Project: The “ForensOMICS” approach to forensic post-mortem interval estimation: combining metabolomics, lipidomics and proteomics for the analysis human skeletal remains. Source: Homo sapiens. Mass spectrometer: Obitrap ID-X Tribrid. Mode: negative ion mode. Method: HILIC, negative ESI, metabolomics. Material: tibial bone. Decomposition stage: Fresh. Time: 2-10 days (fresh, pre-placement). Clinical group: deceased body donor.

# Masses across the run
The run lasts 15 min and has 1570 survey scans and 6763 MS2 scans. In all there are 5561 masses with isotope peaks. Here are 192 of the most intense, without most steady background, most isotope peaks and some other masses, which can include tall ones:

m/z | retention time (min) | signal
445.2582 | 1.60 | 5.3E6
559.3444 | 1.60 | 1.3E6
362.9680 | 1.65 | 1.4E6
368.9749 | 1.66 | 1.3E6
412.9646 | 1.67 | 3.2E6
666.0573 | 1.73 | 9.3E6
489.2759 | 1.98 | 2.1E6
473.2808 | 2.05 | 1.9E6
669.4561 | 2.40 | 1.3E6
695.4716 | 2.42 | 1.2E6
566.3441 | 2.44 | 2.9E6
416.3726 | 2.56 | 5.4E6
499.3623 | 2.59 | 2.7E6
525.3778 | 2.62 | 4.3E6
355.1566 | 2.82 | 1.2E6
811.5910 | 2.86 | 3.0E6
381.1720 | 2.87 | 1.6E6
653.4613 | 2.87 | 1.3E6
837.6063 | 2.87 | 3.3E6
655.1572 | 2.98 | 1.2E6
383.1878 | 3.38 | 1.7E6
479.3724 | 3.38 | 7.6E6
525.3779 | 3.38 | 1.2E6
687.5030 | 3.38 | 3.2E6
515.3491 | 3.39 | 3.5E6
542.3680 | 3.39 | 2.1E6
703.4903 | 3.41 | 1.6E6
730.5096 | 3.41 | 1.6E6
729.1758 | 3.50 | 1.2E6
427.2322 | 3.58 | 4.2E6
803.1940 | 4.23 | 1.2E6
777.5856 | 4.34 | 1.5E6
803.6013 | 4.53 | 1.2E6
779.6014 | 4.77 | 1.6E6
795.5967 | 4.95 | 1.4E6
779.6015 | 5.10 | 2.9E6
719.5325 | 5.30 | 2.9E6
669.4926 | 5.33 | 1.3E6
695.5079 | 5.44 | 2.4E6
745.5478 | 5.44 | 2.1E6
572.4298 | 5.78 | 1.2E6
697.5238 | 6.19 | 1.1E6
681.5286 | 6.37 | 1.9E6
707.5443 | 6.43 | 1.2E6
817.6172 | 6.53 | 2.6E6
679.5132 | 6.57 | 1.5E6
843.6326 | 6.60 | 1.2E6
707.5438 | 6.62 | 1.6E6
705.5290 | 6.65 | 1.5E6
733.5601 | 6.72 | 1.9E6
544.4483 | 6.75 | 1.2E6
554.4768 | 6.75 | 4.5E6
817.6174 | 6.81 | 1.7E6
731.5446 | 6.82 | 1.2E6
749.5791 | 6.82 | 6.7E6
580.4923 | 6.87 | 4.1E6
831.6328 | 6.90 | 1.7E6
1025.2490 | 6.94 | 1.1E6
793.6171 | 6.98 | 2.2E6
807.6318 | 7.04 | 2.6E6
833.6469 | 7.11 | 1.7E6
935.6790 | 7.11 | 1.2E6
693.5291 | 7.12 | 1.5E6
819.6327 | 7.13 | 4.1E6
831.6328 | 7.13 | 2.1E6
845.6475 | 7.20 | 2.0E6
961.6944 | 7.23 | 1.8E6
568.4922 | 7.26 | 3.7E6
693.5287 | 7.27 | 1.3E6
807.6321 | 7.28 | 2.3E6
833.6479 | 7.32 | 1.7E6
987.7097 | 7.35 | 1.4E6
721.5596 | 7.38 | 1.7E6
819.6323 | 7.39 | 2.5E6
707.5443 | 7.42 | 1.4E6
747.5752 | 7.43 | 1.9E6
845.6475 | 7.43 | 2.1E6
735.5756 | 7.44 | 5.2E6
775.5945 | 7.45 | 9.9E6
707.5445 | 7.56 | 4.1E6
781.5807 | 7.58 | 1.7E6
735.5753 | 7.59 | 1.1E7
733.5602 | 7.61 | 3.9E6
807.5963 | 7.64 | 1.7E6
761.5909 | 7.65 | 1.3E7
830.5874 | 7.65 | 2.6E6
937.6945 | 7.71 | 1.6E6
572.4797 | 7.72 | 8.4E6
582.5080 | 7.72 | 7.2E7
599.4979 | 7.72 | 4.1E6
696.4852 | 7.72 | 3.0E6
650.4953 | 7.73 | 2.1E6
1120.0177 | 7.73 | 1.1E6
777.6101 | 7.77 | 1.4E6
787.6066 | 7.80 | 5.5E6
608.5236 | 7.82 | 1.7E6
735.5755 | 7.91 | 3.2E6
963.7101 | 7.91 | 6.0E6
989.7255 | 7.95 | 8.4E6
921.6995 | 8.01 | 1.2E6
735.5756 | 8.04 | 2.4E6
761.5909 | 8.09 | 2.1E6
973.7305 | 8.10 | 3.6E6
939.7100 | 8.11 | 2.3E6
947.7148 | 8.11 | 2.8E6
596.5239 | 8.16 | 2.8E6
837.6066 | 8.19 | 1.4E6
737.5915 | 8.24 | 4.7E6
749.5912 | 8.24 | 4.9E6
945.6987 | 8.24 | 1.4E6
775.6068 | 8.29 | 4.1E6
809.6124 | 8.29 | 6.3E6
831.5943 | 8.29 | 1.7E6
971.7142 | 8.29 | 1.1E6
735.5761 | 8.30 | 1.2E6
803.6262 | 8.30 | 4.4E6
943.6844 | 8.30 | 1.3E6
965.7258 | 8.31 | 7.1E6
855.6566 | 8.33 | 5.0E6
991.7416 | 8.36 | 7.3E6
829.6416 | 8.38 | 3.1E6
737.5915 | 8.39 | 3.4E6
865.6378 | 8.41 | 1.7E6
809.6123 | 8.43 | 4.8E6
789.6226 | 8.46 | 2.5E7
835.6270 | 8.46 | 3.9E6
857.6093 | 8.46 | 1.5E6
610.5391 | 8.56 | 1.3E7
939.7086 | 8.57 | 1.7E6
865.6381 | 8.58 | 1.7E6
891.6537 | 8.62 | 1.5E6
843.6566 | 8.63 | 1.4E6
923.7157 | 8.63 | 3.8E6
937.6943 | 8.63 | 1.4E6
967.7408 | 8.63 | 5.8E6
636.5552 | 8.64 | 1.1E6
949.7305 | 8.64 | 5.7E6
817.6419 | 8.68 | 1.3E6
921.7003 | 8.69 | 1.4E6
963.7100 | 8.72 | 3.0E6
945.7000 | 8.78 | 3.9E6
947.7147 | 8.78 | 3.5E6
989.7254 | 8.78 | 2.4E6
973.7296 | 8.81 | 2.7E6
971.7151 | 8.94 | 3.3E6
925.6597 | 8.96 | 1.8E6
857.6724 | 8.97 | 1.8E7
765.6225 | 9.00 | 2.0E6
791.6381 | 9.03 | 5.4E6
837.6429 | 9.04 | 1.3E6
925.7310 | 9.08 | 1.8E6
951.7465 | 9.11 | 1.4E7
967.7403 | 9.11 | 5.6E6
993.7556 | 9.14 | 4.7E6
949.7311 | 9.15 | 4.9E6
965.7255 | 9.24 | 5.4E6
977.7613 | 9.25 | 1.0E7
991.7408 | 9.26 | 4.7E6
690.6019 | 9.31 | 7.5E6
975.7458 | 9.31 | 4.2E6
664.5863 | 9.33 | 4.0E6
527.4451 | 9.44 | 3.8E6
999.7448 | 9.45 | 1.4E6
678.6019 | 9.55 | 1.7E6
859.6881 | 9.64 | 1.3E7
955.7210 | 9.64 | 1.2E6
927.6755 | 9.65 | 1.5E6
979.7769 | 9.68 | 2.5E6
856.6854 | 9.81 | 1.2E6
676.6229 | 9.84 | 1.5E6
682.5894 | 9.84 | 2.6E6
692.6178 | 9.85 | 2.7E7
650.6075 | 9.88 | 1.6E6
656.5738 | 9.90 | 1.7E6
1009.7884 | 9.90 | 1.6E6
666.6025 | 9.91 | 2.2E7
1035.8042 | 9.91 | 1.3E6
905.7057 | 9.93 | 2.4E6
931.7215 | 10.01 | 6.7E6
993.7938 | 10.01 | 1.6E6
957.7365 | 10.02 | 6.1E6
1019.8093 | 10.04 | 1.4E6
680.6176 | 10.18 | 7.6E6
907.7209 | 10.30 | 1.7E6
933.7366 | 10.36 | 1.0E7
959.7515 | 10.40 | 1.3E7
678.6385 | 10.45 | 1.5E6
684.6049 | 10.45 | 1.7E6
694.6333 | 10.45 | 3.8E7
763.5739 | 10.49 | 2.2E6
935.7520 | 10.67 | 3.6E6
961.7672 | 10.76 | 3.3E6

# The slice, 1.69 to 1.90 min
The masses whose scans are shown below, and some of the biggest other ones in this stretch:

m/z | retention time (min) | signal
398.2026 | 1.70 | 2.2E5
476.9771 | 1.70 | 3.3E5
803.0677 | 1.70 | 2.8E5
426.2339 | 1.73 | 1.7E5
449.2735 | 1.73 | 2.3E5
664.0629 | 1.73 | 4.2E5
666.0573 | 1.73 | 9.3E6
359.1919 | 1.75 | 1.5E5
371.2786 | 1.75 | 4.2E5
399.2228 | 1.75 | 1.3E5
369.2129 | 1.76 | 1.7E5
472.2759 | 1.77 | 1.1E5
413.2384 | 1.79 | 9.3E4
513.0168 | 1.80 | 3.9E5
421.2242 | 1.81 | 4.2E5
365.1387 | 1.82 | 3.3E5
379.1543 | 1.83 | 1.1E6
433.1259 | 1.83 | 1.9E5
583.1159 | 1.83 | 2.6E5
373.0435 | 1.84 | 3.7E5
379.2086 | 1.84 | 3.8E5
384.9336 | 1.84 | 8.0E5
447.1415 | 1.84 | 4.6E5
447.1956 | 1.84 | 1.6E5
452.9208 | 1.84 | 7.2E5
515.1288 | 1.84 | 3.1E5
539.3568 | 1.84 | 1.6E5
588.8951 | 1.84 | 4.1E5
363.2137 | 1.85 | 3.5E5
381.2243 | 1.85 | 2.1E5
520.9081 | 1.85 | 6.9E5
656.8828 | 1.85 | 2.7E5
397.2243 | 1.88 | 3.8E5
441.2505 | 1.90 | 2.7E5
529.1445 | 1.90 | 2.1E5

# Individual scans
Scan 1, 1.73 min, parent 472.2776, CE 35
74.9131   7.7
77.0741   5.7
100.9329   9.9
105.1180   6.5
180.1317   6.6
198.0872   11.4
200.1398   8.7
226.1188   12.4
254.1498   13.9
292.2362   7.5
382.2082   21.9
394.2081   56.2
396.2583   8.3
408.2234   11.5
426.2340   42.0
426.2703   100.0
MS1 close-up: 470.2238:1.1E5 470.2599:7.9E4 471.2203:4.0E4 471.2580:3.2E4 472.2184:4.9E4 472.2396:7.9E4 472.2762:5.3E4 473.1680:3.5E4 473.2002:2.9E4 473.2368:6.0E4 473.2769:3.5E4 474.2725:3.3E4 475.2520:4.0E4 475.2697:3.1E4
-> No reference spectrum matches. No formula scored well. Losses from the precursor: CH2O2 to 426.2703, C2H6O to 426.2340. The spectrum may be mixed.

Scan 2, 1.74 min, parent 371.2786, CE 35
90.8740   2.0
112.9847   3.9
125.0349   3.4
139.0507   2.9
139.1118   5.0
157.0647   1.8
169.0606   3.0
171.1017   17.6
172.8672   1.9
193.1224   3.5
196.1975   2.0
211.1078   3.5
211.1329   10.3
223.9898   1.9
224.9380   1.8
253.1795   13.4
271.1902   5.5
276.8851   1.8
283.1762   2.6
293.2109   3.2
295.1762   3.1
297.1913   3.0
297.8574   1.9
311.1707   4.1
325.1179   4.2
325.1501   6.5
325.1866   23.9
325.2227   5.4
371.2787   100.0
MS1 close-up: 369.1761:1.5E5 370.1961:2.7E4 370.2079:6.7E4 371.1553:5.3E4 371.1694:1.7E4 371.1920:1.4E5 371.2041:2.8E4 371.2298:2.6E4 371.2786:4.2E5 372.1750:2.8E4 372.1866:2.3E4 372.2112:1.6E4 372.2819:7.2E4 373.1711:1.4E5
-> Ion C21H39O5-, likely [M-H]- of C21H40O5; structure open.

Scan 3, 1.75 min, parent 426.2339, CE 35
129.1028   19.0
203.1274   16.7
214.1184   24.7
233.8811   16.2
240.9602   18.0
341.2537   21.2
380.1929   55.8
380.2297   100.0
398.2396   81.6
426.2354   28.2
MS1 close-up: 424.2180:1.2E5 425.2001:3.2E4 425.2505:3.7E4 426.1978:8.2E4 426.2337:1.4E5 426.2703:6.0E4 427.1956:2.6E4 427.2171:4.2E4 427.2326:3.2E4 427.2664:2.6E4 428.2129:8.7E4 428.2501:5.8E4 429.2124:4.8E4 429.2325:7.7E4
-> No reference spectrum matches. No formula scored well. Losses from the precursor: CO to 398.2396, CH2O2 to 380.2297, C2H6O to 380.1929. The spectrum may be mixed.

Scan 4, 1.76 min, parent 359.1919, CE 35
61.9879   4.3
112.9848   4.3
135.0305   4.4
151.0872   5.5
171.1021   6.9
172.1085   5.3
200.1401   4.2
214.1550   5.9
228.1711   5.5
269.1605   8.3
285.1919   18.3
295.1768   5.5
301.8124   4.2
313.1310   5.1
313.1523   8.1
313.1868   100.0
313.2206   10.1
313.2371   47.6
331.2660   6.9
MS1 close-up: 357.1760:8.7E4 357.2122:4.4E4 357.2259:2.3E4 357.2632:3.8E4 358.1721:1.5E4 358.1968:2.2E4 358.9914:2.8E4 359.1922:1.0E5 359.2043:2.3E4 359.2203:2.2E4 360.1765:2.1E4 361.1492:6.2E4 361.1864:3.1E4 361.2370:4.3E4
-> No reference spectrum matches. No formula scored well. Losses from the precursor: CH2O2 to 313.1868, C2H2O3 to 285.1919.

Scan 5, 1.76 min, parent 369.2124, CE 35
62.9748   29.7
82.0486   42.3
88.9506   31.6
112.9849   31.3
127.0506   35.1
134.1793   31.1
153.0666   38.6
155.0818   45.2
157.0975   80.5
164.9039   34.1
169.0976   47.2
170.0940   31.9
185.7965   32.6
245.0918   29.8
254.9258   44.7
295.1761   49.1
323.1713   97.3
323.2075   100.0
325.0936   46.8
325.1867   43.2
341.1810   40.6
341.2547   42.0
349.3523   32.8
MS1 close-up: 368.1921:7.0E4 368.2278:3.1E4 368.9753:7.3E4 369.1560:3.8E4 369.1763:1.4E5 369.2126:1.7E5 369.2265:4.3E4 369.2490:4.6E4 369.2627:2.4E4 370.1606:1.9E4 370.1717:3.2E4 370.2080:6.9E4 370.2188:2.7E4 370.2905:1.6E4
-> Ion formula probably C17H35O6S-. What was isolated is the M+2 isotope of that ion. The spectrum may be mixed.

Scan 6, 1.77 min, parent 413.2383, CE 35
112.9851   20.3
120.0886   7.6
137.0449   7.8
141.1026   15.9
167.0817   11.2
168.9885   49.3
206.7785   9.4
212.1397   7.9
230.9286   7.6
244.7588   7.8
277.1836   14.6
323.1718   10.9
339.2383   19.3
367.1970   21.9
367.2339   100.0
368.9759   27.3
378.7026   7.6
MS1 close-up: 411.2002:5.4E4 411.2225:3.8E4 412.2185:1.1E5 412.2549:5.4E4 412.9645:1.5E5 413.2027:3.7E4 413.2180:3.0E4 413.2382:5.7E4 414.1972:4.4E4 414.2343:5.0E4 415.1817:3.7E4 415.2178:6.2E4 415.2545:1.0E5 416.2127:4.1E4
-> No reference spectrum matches. No formula scored well. Losses from the precursor: CH2O2 to 367.2339. The spectrum may be mixed.

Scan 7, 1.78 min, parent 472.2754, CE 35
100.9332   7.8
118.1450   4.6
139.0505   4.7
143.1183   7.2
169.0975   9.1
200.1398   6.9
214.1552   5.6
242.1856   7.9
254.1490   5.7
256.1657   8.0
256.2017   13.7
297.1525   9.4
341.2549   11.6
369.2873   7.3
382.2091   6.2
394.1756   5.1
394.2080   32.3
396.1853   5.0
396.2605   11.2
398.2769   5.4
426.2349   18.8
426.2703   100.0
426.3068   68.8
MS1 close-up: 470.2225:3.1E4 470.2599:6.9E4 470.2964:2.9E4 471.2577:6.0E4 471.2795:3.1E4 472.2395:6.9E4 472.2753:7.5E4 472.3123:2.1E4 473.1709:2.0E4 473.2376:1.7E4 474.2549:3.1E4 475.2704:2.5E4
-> The ion is C21H38N5O7-. This scan alone may not settle the call. Estimated probability 0.92. The spectrum may be mixed.
Peaks: 426.2703 C20H36N5O5- | 426.2349 C19H32N5O6- | 398.2769 C19H36N5O4- | 396.2605 C19H34N5O4- | 394.2080 C18H28N5O5- | 382.2091 C17H28N5O5- | 369.2873 C19H37N4O3- | 341.2549 C17H33N4O3- | 256.2017 C13H26N3O2- | 256.1657 C12H22N3O3- | 254.1490 C12H20N3O3- | 242.1856 C12H24N3O2- | 214.1552 C10H20N3O2- | 200.1398 C9H18N3O2- | 169.0975 C8H13N2O2- | 143.1183 C7H15N2O- | 139.0505 C6H7N2O2-

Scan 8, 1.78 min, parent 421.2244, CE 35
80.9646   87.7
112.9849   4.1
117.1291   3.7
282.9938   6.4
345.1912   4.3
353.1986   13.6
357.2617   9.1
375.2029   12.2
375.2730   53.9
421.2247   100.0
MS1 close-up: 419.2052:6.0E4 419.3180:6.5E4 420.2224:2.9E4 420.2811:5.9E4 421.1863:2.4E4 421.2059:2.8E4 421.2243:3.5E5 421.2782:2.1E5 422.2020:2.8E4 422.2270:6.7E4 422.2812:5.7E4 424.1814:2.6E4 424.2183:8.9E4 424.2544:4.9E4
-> Ion C20H37O7S-, likely [M-H]- of C20H38O7S; structure open. Estimated probability 0.86.
Peaks: 421.2247 C20H37O7S- precursor | 357.2617 C20H37O5- | 345.1912 C17H29O7- | 117.1291 C7H17O- | 80.9646 HO3S-
Possible structures for C20H38O7S [M-H]- (probability): 0.26 Docusate, CCCCC(CC)COC(=O)CC(C(=O)OCC(CC)CCCC)S(=O)(=O)O | 0.10 1,4-dioctoxy-1,4-dioxobutane-2-sulfonic acid, CCCCCCCCOC(=O)CC(C(=O)OCCCCCCCC)S(=O)(=O)O | 0.08 2,3-bis(2-ethylhexyl)-2-sulfobutanedioic acid, CCCCC(CC)CC(C(=O)O)C(CC(CC)CCCC)(C(=O)O)S(=O)(=O)O | 0.56 not listed

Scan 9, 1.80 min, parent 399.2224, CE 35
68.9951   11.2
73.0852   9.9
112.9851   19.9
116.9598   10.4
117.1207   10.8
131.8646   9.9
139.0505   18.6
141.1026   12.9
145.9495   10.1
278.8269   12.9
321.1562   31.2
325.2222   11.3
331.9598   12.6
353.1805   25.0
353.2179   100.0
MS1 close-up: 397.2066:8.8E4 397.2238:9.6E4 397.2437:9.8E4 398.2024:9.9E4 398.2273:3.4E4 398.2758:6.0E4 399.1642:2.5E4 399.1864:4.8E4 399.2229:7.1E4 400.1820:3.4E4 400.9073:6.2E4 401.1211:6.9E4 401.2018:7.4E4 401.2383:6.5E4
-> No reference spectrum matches. No formula scored well. Losses from the precursor: CH2O2 to 353.2179. The spectrum may be mixed.

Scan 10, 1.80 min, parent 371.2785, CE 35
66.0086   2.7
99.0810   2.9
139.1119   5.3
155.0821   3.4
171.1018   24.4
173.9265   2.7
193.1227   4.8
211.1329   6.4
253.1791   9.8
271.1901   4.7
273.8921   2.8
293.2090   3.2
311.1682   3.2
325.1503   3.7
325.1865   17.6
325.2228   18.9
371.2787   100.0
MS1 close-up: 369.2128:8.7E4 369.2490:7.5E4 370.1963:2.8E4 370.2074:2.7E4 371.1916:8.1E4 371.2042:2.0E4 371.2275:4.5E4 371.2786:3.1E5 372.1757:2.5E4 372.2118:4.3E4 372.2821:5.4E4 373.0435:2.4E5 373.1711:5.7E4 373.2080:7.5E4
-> Ion C21H39O5-, likely [M-H]- of C21H40O5; structure open. This scan alone may not settle the call. Estimated probability 0.87.
Peaks: 371.2787 C21H39O5- precursor | 293.2090 C18H29O3- | 271.1901 C15H27O4- | 253.1791 C15H25O3- | 211.1329 C12H19O3- | 193.1227 C12H17O2- | 171.1018 C9H15O3- | 139.1119 C9H15O- | 99.0810 C6H11O-

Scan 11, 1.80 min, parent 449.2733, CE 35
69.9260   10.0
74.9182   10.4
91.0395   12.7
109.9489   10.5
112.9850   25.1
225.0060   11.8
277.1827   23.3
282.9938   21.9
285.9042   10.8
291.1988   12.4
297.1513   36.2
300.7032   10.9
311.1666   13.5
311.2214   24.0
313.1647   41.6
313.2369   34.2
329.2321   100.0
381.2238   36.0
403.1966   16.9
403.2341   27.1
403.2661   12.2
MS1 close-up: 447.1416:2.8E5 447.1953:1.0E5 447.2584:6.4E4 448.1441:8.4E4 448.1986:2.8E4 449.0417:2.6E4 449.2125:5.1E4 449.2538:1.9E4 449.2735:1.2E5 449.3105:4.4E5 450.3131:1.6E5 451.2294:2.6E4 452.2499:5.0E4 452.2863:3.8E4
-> The ion is C22H41O9-. This scan alone may not settle the call. The spectrum may be mixed.

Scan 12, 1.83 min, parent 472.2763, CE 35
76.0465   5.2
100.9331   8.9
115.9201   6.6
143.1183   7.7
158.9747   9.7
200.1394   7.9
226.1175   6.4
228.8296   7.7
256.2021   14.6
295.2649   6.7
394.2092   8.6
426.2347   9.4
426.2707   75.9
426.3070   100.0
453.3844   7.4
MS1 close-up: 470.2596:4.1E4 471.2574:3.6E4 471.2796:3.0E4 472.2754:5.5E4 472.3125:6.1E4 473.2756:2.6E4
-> Ion formula probably C21H38N5O7-. This scan alone may not settle the call. Some main peaks are unassigned, so the spectrum may be mixed. The spectrum may be mixed.

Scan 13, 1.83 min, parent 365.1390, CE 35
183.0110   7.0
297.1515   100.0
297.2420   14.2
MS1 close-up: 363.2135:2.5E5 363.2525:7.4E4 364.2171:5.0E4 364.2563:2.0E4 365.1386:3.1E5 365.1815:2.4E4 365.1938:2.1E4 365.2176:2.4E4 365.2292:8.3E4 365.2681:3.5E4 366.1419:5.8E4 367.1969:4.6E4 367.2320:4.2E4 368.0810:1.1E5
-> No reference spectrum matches. No formula scored well.

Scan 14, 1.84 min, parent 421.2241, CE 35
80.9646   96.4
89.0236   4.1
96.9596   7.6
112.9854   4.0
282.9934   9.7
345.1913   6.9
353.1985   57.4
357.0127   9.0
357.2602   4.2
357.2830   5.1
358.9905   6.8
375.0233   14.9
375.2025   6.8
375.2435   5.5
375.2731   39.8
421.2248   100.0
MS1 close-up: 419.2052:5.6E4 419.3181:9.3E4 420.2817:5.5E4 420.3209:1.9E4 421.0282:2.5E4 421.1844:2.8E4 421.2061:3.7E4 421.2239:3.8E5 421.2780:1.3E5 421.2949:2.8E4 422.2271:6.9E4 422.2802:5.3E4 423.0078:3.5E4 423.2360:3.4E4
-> Ion C20H37O7S-, likely [M-H]- of C20H38O7S; structure open. Estimated probability 0.83.
Peaks: 421.2248 C20H37O7S- precursor | 357.2602 C20H37O5- | 345.1913 C17H29O7- | 96.9596 HO4S- | 89.0236 C3H5O3- | 80.9646 HO3S-
Possible structures for C20H38O7S [M-H]- (probability): 0.26 Docusate, CCCCC(CC)COC(=O)CC(C(=O)OCC(CC)CCCC)S(=O)(=O)O | 0.10 1,4-dioctoxy-1,4-dioxobutane-2-sulfonic acid, CCCCCCCCOC(=O)CC(C(=O)OCCCCCCCC)S(=O)(=O)O | 0.08 2,3-bis(2-ethylhexyl)-2-sulfobutanedioic acid, CCCCC(CC)CC(C(=O)O)C(CC(CC)CCCC)(C(=O)O)S(=O)(=O)O | 0.56 not listed

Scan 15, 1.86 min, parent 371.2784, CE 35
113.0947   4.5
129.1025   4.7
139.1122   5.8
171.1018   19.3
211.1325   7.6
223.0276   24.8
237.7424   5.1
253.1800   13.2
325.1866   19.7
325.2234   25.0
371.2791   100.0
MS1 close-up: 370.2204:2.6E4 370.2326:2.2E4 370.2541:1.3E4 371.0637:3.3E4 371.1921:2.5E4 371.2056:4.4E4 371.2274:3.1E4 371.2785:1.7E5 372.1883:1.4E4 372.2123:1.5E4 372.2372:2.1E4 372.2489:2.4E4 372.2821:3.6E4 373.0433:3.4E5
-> The ion is C21H39O5-. This scan alone may not settle the call.

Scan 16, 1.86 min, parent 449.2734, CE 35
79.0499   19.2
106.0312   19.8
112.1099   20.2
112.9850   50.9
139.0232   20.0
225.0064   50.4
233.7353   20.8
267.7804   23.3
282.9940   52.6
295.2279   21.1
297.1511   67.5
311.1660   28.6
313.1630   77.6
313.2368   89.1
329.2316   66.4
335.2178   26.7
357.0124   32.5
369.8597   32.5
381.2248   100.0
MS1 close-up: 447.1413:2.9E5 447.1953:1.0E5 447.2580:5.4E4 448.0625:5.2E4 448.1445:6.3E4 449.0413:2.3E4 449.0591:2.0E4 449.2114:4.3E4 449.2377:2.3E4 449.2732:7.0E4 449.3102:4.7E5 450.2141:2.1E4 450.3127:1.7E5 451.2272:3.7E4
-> The ion is C22H41O9-. This scan alone may not settle the call. Some main peaks are unassigned, so the spectrum may be mixed. The spectrum may be mixed.

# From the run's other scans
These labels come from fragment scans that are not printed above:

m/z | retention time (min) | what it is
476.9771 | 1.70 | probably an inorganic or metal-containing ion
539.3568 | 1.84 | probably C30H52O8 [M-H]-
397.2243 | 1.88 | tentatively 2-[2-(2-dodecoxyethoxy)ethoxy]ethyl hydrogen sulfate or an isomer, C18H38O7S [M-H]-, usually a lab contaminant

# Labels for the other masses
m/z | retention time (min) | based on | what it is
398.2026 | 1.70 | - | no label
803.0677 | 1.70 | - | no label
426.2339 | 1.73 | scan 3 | no label
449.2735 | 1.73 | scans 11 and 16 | probably C22H41O9- (the spectrum may be mixed)
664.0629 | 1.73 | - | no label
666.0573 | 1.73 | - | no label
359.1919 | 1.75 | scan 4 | no label
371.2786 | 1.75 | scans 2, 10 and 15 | probably C21H40O5 [M-H]-
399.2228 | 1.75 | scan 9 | no label
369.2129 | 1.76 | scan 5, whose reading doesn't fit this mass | no label
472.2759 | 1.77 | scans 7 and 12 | probably C21H38N5O7- (the spectrum may be mixed)
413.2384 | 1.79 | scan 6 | no label
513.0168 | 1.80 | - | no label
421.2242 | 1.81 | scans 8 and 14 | probably C20H38O7S [M-H]-
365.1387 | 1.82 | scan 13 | no label
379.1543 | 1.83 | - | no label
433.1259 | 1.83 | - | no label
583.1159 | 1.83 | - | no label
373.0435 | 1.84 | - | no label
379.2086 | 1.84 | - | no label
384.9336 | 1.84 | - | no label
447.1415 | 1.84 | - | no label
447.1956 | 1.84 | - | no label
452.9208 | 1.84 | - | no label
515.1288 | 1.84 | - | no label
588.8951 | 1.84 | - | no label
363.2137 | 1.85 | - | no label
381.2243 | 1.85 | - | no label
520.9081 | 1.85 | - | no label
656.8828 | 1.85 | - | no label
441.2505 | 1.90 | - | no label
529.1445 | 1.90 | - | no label